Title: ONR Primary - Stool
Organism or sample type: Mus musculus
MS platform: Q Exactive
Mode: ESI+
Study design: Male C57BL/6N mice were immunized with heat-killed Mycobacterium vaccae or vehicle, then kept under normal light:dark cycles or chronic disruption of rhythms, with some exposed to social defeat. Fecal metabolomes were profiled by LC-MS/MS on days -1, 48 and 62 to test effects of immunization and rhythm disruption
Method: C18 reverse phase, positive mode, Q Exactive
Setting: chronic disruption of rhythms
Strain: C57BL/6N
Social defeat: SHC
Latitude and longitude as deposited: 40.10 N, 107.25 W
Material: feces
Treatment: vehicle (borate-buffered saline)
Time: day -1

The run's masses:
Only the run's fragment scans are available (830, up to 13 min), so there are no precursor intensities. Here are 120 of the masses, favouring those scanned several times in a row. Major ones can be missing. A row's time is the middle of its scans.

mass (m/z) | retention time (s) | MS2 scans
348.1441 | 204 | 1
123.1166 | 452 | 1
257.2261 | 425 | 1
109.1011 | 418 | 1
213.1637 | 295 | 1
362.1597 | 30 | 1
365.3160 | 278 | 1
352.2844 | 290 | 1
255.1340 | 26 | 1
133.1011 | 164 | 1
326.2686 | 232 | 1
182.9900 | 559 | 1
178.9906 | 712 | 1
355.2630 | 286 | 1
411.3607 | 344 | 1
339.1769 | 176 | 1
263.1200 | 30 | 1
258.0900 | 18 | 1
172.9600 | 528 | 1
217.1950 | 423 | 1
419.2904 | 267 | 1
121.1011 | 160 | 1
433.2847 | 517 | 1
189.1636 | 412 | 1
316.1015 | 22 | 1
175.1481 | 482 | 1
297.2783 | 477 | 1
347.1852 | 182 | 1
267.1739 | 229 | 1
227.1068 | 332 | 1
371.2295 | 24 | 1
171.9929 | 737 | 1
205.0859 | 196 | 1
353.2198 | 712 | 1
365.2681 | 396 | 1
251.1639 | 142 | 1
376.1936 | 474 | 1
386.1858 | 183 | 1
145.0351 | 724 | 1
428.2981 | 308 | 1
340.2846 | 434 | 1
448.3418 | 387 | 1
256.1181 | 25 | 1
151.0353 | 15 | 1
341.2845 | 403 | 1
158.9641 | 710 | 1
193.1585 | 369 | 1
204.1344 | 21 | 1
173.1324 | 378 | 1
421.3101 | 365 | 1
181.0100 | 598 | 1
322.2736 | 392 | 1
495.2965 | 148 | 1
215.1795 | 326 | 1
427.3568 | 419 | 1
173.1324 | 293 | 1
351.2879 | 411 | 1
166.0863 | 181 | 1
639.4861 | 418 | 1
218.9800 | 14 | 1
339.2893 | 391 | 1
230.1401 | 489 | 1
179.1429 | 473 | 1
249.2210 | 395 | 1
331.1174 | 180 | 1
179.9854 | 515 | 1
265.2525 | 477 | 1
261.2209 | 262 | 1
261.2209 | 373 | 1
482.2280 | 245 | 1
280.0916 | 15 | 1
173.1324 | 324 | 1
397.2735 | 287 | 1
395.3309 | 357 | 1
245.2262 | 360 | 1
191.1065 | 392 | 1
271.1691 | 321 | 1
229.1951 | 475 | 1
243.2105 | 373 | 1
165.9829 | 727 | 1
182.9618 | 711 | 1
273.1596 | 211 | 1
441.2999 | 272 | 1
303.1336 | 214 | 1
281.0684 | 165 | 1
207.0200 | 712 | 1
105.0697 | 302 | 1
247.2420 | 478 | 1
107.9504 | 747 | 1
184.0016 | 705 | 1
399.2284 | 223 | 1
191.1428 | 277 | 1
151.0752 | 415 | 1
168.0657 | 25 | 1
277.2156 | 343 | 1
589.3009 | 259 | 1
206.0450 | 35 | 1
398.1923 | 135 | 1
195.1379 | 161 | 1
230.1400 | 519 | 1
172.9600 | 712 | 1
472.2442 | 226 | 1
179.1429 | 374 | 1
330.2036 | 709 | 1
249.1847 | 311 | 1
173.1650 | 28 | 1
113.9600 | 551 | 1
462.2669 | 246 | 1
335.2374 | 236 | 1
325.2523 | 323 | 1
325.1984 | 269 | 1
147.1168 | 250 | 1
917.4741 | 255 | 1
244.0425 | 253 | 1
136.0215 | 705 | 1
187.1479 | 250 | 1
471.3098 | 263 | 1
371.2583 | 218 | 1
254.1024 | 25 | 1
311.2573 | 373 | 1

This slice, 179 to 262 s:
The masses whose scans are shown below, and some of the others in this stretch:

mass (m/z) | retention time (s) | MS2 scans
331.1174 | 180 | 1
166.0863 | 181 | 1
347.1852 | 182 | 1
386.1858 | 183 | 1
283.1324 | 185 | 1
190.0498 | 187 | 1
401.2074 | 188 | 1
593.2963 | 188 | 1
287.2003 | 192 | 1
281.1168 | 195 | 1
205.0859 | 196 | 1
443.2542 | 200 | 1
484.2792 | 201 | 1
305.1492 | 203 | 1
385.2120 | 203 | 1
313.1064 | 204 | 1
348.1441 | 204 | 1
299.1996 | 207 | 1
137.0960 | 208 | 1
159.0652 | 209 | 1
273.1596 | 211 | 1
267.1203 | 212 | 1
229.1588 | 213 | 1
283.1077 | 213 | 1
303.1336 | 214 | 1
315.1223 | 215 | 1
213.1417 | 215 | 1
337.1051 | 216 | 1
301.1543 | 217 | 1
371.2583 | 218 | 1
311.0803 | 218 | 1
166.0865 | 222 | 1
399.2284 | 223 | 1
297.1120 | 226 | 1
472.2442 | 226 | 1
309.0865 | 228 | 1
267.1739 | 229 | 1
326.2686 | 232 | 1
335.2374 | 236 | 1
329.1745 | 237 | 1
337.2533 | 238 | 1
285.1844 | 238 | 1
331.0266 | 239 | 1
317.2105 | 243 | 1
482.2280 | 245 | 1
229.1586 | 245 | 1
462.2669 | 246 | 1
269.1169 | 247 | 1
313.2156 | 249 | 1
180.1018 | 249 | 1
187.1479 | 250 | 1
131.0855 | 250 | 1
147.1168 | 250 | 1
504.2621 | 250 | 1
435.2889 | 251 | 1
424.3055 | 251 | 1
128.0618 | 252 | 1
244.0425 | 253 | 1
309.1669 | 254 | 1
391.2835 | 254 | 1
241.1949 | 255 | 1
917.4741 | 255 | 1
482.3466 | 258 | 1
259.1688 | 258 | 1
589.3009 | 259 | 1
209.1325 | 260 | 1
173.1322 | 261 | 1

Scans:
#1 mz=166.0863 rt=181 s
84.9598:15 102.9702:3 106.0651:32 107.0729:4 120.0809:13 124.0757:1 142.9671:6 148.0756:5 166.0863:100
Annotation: Likely formula C9H11NO2 ([M+H]+, ion C9H12NO2+). Estimated probability 0.92.
Possible structures for C9H11NO2 [M+H]+ (probability):
- 3-(4-Aminophenyl)propionic acid, Nc1ccc(CCC(=O)O)cc1, p=0.42
- 3-(3-aminophenyl)propanoic acid, Nc1cccc(CCC(=O)O)c1, p=0.03
- other, p=0.55
Peak assignments:
- m/z 106.0651 C7H8N+
- m/z 107.0729 C7H9N+•
- m/z 120.0809 C8H10N+
- m/z 124.0757 C7H10NO+
- m/z 148.0756 C9H10NO+
- m/z 166.0863 precursor

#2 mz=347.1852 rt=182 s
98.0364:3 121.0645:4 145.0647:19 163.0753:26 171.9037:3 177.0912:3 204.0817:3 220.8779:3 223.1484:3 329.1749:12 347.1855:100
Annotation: The ion is C20H27O5+. Estimated probability 0.94.
Peak assignments:
- m/z 121.0645 C8H9O+
- m/z 145.0647 C10H9O+
- m/z 163.0753 C10H11O2+
- m/z 177.0912 C11H13O2+
- m/z 223.1484 C17H19+
- m/z 329.1749 C20H25O4+
- m/z 347.1855 precursor

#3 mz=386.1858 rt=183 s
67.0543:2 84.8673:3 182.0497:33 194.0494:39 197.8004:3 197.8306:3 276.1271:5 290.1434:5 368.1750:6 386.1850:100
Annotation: Neutral losses: H2O to 368.1750. Fragments with one fitting formula: 67.0543 C5H7+. No formula scored well. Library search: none.

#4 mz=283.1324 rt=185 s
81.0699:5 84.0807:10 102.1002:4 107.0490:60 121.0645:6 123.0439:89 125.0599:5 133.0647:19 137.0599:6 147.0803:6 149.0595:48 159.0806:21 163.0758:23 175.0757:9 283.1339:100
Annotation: Level 4: C18H19O3+.
Peak assignments:
- m/z 81.0699 C6H9+
- m/z 107.0490 C7H7O+
- m/z 121.0645 C8H9O+
- m/z 123.0439 C7H7O2+
- m/z 125.0599 C7H9O2+
- m/z 133.0647 C9H9O+
- m/z 137.0599 C8H9O2+
- m/z 147.0803 C10H11O+
- m/z 149.0595 C9H9O2+
- m/z 159.0806 C11H11O+
- m/z 163.0758 C10H11O2+
- m/z 175.0757 C11H11O2+
- m/z 283.1339 precursor

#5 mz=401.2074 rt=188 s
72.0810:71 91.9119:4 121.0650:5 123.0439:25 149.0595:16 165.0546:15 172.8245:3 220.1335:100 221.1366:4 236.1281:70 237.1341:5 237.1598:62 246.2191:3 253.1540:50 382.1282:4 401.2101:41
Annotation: Likely formula C22H28N2O5 ([M+H]+, ion C22H29N2O5+). Estimated probability 0.96.
Possible structures for C22H28N2O5 [M+H]+ (probability):
- O=C(CCc1ccc(O)cc1)NCCCCNC(=O)CCc1ccc(O)c(O)c1 (in silico), p=0.21
- other, p=0.79
Peak assignments:
- m/z 72.0810 C4H10N+
- m/z 121.0650 C8H9O+
- m/z 123.0439 C7H7O2+
- m/z 149.0595 C9H9O2+
- m/z 165.0546 C9H9O3+
- m/z 220.1335 C13H18NO2+
- m/z 236.1281 C13H18NO3+
- m/z 237.1598 C13H21N2O2+
- m/z 253.1540 C13H21N2O3+
- m/z 401.2101 precursor

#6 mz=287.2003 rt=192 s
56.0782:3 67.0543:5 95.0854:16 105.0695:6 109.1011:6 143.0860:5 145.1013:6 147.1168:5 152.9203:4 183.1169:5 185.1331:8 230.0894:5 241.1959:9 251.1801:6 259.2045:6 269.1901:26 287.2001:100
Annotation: The ion is C19H27O2+. Estimated probability 0.99.
Peak assignments:
- m/z 67.0543 C5H7+
- m/z 95.0854 C7H11+
- m/z 105.0695 C8H9+
- m/z 109.1011 C8H13+
- m/z 143.0860 C11H11+
- m/z 145.1013 C11H13+
- m/z 147.1168 C11H15+
- m/z 183.1169 C14H15+
- m/z 185.1331 C14H17+
- m/z 241.1959 C18H25+
- m/z 251.1801 C19H23+
- m/z 269.1901 C19H25O+
- m/z 287.2001 precursor

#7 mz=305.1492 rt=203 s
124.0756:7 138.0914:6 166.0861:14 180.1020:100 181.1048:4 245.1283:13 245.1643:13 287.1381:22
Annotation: Likely formula C16H20N2O4 ([M+H]+, ion C16H21N2O4+). Estimated probability 0.93.
Peak assignments:
- m/z 124.0756 C7H10NO+
- m/z 138.0914 C8H12NO+
- m/z 166.0861 C9H12NO2+
- m/z 180.1020 C10H14NO2+
- m/z 245.1283 C14H17N2O2+
- m/z 287.1381 C16H19N2O3+

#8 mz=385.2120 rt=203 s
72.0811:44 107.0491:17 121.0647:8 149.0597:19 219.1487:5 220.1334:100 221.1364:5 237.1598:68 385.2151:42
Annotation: The ion is C22H29N2O4+. Estimated probability 0.98.
Peak assignments:
- m/z 72.0811 C4H10N+
- m/z 107.0491 C7H7O+
- m/z 121.0647 C8H9O+
- m/z 149.0597 C9H9O2+
- m/z 219.1487 C13H19N2O+
- m/z 220.1334 C13H18NO2+
- m/z 237.1598 C13H21N2O2+
- m/z 385.2151 precursor

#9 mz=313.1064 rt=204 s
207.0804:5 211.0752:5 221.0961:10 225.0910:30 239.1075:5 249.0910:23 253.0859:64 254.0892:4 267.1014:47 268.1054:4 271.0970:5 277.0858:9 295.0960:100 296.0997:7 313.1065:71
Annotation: Likely formula C18H16O5 ([M+H]+, ion C18H17O5+). Estimated probability 0.90.
Peak assignments:
- m/z 207.0804 C15H11O+
- m/z 211.0752 C14H11O2+
- m/z 221.0961 C16H13O+
- m/z 225.0910 C15H13O2+
- m/z 239.1075 C16H15O2+
- m/z 249.0910 C17H13O2+
- m/z 253.0859 C16H13O3+
- m/z 267.1014 C17H15O3+
- m/z 271.0970 C16H15O4+
- m/z 277.0858 C18H13O3+
- m/z 295.0960 C18H15O4+
- m/z 313.1065 precursor

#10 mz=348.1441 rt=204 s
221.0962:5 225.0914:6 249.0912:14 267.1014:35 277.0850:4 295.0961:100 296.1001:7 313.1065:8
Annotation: The ion is C18H22NO6+. Estimated probability 0.99.
Peak assignments:
- m/z 221.0962 C16H13O+
- m/z 225.0914 C15H13O2+
- m/z 249.0912 C17H13O2+
- m/z 267.1014 C17H15O3+
- m/z 295.0961 C18H15O4+
- m/z 313.1065 C18H17O5+

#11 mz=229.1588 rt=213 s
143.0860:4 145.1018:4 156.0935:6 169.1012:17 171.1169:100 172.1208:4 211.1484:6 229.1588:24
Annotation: The ion is C16H21O+. Estimated probability 1.00.
Peak assignments:
- m/z 143.0860 C11H11+
- m/z 169.1012 C13H13+
- m/z 171.1169 C13H15+
- m/z 211.1484 C16H19+
- m/z 229.1588 precursor

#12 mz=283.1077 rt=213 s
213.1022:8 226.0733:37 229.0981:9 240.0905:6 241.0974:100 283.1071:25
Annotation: Tentative composition C16H15N2O3+. Another ion of the same compound would help confirm this. Estimated probability 0.84.
Peak assignments:
- m/z 213.1022 C13H13N2O+
- m/z 226.0733 C13H10N2O2+•
- m/z 229.0981 C13H13N2O2+
- m/z 241.0974 C14H13N2O2+
- m/z 283.1071 precursor

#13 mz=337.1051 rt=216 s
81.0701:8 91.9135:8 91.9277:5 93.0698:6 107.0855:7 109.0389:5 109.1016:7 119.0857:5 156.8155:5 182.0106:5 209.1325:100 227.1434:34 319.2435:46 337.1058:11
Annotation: Tentative composition C18H18NaO5+. The call may need more than this one scan. Estimated probability 0.66.
Peak assignments:
- m/z 81.0701 C6H9+
- m/z 93.0698 C7H9+
- m/z 107.0855 C8H11+
- m/z 109.1016 C8H13+
- m/z 119.0857 C9H11+
- m/z 209.1325 C16H17+
- m/z 337.1058 precursor

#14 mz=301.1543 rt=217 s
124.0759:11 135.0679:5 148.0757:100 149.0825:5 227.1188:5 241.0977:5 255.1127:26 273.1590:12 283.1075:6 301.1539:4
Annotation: The ion is C17H21N2O3+. Estimated probability 1.00.
Peak assignments:
- m/z 124.0759 C7H10NO+
- m/z 148.0757 C9H10NO+
- m/z 227.1188 C14H15N2O+
- m/z 241.0977 C14H13N2O2+
- m/z 255.1127 C15H15N2O2+
- m/z 273.1590 C16H21N2O2+
- m/z 301.1539 precursor

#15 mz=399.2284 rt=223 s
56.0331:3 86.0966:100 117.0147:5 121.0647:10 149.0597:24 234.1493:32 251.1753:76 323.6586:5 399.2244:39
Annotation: Likely formula C23H30N2O4 ([M+H]+, ion C23H31N2O4+). Estimated probability 0.98.
Peak assignments:
- m/z 86.0966 C5H12N+
- m/z 121.0647 C8H9O+
- m/z 149.0597 C9H9O2+
- m/z 234.1493 C14H20NO2+
- m/z 251.1753 C14H23N2O2+
- m/z 399.2244 precursor

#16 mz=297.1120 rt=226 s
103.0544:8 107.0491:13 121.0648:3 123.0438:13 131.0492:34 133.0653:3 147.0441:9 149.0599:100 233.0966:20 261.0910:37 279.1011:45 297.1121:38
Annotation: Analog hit: Enterolactone | O=C1OCC(Cc2cccc(O)c2)C1Cc1cccc(O)c1 | [M+H-H2O]+ | delta +15.9949 | +O. Ion formula C18H17O4+. The scaffold is a hypothesis.
Peak assignments:
- m/z 107.0491 C7H7O+
- m/z 121.0648 C8H9O+
- m/z 123.0438 C7H7O2+
- m/z 131.0492 C9H7O+
- m/z 133.0653 C9H9O+
- m/z 147.0441 C9H7O2+
- m/z 149.0599 C9H9O2+
- m/z 233.0966 C17H13O+
- m/z 261.0910 C18H13O2+
- m/z 279.1011 C18H15O3+
- m/z 297.1121 precursor

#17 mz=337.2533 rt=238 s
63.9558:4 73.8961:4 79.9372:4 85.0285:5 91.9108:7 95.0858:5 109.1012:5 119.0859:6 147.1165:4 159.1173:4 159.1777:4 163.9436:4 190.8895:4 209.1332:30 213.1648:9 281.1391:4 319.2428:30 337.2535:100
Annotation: The ion is C24H33O+. A better scan would help confirm this. Estimated probability 0.96.
Peak assignments:
- m/z 95.0858 C7H11+
- m/z 109.1012 C8H13+
- m/z 119.0859 C9H11+
- m/z 147.1165 C11H15+
- m/z 159.1173 C12H15+
- m/z 209.1332 C16H17+
- m/z 213.1648 C16H21+
- m/z 319.2428 C24H31+
- m/z 337.2535 precursor

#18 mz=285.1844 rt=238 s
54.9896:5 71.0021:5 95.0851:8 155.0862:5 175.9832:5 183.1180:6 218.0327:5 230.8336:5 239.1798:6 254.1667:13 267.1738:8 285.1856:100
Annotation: The ion is C19H25O2+. Estimated probability 0.99.
Possible structures (probability):
- C=C1CC2(C)C(=O)CCC2C2CC=C3CC(=O)CCC3C12 as [M+H]+, p=0.09
- formestane, CC12CCC3C(CCC4=C(O)C(=O)CCC43C)C1CCC2=O as [M+H-H2O]+, p=0.04
- other, p=0.87
Peak assignments:
- m/z 95.0851 C7H11+
- m/z 155.0862 C12H11+
- m/z 239.1798 C18H23+
- m/z 254.1667 C18H22O+•
- m/z 267.1738 C19H23O+
- m/z 285.1856 precursor

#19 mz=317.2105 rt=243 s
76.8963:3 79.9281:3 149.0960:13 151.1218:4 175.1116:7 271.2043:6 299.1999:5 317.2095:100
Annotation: Likely formula C20H28O3 ([M+H]+, ion C20H29O3+). Estimated probability 0.71.
Possible structures for C20H28O3 [M+H]+ (probability):
- 4beta-Carboxy-19-nortotarol, CC(C)c1c(O)ccc2c1CCC1C(C)(C(=O)O)CCCC21C, p=0.22
- 12-Hydroxydehydroabietic Acid, CC(C)c1cc2c(cc1O)C1(C)CCCC(C)(C(=O)O)C1CC2, p=0.19
- C=CC1(C)CCC2=C(CCC3C(C)(C(=O)O)CCCC23C)C1=O, p=0.04
- other, p=0.55
Peak assignments:
- m/z 149.0960 C10H13O+
- m/z 175.1116 C12H15O+
- m/z 299.1999 C20H27O2+
- m/z 317.2095 precursor

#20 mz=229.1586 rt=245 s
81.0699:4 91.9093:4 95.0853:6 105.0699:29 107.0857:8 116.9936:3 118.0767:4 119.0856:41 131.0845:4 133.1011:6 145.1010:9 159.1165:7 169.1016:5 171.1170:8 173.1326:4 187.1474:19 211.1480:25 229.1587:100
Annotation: The ion is C16H21O+. Estimated probability 1.00.
Peak assignments:
- m/z 81.0699 C6H9+
- m/z 95.0853 C7H11+
- m/z 105.0699 C8H9+
- m/z 107.0857 C8H11+
- m/z 119.0856 C9H11+
- m/z 133.1011 C10H13+
- m/z 145.1010 C11H13+
- m/z 159.1165 C12H15+
- m/z 169.1016 C13H13+
- m/z 171.1170 C13H15+
- m/z 173.1326 C13H17+
- m/z 187.1474 C14H19+
- m/z 211.1480 C16H19+
- m/z 229.1587 precursor

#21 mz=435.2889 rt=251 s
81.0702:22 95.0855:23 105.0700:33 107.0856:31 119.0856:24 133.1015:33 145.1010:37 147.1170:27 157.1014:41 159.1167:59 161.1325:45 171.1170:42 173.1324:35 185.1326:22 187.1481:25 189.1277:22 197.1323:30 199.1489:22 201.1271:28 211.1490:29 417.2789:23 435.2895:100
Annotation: The ion is C29H39O3+. Estimated probability 0.99.
Peak assignments:
- m/z 81.0702 C6H9+
- m/z 95.0855 C7H11+
- m/z 105.0700 C8H9+
- m/z 107.0856 C8H11+
- m/z 119.0856 C9H11+
- m/z 133.1015 C10H13+
- m/z 145.1010 C11H13+
- m/z 147.1170 C11H15+
- m/z 157.1014 C12H13+
- m/z 159.1167 C12H15+
- m/z 161.1325 C12H17+
- m/z 171.1170 C13H15+
- m/z 173.1324 C13H17+
- m/z 185.1326 C14H17+
- m/z 187.1481 C14H19+
- m/z 189.1277 C13H17O+
- m/z 197.1323 C15H17+
- m/z 199.1489 C15H19+
- m/z 201.1271 C14H17O+
- m/z 211.1490 C16H19+
- m/z 417.2789 C29H37O2+
- m/z 435.2895 precursor

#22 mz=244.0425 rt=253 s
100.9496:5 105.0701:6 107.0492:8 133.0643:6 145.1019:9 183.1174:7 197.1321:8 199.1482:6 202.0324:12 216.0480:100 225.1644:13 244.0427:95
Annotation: The ion is C13H10NO2S+. Estimated probability 0.97.
Peak assignments:
- m/z 107.0492 C7H7O+
- m/z 202.0324 C11H8NOS+
- m/z 216.0480 C12H10NOS+
- m/z 244.0427 precursor

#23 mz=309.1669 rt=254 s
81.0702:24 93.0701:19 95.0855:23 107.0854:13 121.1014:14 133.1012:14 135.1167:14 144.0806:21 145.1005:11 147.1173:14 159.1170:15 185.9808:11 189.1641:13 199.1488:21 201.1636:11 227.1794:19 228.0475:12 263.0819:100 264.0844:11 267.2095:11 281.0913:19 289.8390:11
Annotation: Tentative composition C15H26NaO5+. A better scan would help confirm this.

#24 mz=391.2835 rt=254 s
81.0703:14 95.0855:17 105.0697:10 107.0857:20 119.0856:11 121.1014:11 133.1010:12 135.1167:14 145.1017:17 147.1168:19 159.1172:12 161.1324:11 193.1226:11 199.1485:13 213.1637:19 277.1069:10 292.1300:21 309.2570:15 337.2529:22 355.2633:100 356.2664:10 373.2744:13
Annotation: The ion is C24H39O4+. Estimated probability 1.00.
Peak assignments:
- m/z 81.0703 C6H9+
- m/z 95.0855 C7H11+
- m/z 105.0697 C8H9+
- m/z 107.0857 C8H11+
- m/z 119.0856 C9H11+
- m/z 121.1014 C9H13+
- m/z 133.1010 C10H13+
- m/z 135.1167 C10H15+
- m/z 145.1017 C11H13+
- m/z 147.1168 C11H15+
- m/z 159.1172 C12H15+
- m/z 161.1324 C12H17+
- m/z 193.1226 C12H17O2+
- m/z 199.1485 C15H19+
- m/z 213.1637 C16H21+
- m/z 309.2570 C23H33+
- m/z 337.2529 C24H33O+
- m/z 355.2633 C24H35O2+
- m/z 373.2744 C24H37O3+

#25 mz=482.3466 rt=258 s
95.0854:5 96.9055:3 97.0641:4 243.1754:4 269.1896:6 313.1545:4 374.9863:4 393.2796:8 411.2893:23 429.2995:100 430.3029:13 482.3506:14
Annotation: Likely formula C27H44O6 ([M+NH4]+, ion C27H48NO6+). Estimated probability 0.96.
Possible structures for C27H44O6 [M+NH4]+ (probability):
- Ecdysone, CC(C(O)CCC(C)(C)O)C1CCC2(O)C3=CC(=O)C4CC(O)C(O)CC4(C)C3CCC12C, p=0.13
- CC(=CCCC(C)C1CCC2C3C(O)C(O)C4CC(O)CCC4(C)C3CC(O)C12C)C(=O)O, p=0.04
- CC(CCCC(C)C1CCC2C3C(CCC12C)C1(C)CCC(O)(O)CC1=CC3(O)O)C(=O)O, p=0.03
- other, p=0.80
Peak assignments:
- m/z 95.0854 C7H11+
- m/z 393.2796 C27H37O2+
- m/z 411.2893 C27H39O3+
- m/z 429.2995 C27H41O4+
- m/z 482.3506 precursor

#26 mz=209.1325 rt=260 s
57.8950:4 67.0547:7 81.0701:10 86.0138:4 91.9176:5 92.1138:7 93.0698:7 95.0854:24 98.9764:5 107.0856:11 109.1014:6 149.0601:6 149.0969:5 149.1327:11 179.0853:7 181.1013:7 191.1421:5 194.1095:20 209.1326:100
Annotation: Tentative composition C16H17+. Estimated probability 0.85.
Peak assignments:
- m/z 67.0547 C5H7+
- m/z 81.0701 C6H9+
- m/z 93.0698 C7H9+
- m/z 95.0854 C7H11+
- m/z 107.0856 C8H11+
- m/z 109.1014 C8H13+
- m/z 179.0853 C14H11+
- m/z 181.1013 C14H13+
- m/z 194.1095 C15H14+•
- m/z 209.1326 precursor

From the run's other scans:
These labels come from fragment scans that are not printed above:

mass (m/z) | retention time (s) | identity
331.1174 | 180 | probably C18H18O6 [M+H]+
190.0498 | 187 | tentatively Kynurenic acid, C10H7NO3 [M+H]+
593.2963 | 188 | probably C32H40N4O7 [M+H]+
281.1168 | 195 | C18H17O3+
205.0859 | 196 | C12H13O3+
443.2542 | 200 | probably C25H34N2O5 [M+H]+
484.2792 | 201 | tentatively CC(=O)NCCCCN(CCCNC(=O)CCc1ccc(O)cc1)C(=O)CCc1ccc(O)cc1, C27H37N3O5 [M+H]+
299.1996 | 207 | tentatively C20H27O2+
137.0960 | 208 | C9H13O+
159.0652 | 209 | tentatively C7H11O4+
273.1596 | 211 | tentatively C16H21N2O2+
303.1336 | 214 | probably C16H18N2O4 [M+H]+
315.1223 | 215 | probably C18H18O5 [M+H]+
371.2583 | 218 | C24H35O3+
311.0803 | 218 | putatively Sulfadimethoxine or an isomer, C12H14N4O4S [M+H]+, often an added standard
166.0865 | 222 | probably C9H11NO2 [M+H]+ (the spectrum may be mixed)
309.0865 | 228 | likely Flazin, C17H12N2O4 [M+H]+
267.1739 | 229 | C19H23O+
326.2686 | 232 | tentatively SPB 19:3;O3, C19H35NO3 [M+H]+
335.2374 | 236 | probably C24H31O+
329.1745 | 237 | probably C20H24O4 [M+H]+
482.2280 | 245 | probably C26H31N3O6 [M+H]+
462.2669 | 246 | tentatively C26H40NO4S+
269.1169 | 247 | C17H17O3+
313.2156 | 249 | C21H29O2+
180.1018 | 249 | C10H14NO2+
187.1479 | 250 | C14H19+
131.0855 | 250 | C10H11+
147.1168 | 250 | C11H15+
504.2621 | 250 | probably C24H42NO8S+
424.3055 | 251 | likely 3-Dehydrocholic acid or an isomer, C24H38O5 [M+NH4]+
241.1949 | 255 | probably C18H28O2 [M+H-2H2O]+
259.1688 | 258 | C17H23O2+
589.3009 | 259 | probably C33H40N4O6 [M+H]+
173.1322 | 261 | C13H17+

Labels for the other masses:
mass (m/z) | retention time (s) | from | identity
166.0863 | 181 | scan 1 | probably C9H11NO2 [M+H]+
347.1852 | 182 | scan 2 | C20H27O5+
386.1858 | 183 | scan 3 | unassigned
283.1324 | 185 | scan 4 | C18H19O3+
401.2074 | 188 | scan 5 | probably C22H28N2O5 [M+H]+
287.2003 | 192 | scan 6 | C19H27O2+
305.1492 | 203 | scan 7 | probably C16H20N2O4 [M+H]+
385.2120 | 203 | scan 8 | C22H29N2O4+
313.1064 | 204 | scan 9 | probably C18H16O5 [M+H]+
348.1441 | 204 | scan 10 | C18H22NO6+
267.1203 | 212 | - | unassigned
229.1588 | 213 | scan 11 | C16H21O+
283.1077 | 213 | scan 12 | tentatively C16H15N2O3+
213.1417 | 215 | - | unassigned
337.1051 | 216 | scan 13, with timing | probably [M+Na]+ of the molecule that gives 315.1223 (C18H18O5)
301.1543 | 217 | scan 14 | C17H21N2O3+
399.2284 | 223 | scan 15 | probably C23H30N2O4 [M+H]+
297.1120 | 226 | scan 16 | C18H17O4+
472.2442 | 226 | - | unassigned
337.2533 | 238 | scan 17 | probably C24H33O+
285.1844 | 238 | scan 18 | C19H25O2+
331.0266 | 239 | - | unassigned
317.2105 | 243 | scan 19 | probably C20H28O3 [M+H]+
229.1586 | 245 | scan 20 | C16H21O+
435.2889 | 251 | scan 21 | C29H39O3+
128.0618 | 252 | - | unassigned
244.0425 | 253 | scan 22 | C13H10NO2S+
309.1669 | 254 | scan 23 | tentatively C15H26NaO5+
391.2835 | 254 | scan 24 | C24H39O4+
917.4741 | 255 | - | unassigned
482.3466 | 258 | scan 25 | probably C27H44O6 [M+NH4]+
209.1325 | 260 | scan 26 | tentatively C16H17+

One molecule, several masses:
- At 215 s, 2 masses probably come from one molecule, C18H18O5: 315.1223 [M+H]+ and 337.1051 [M+Na]+.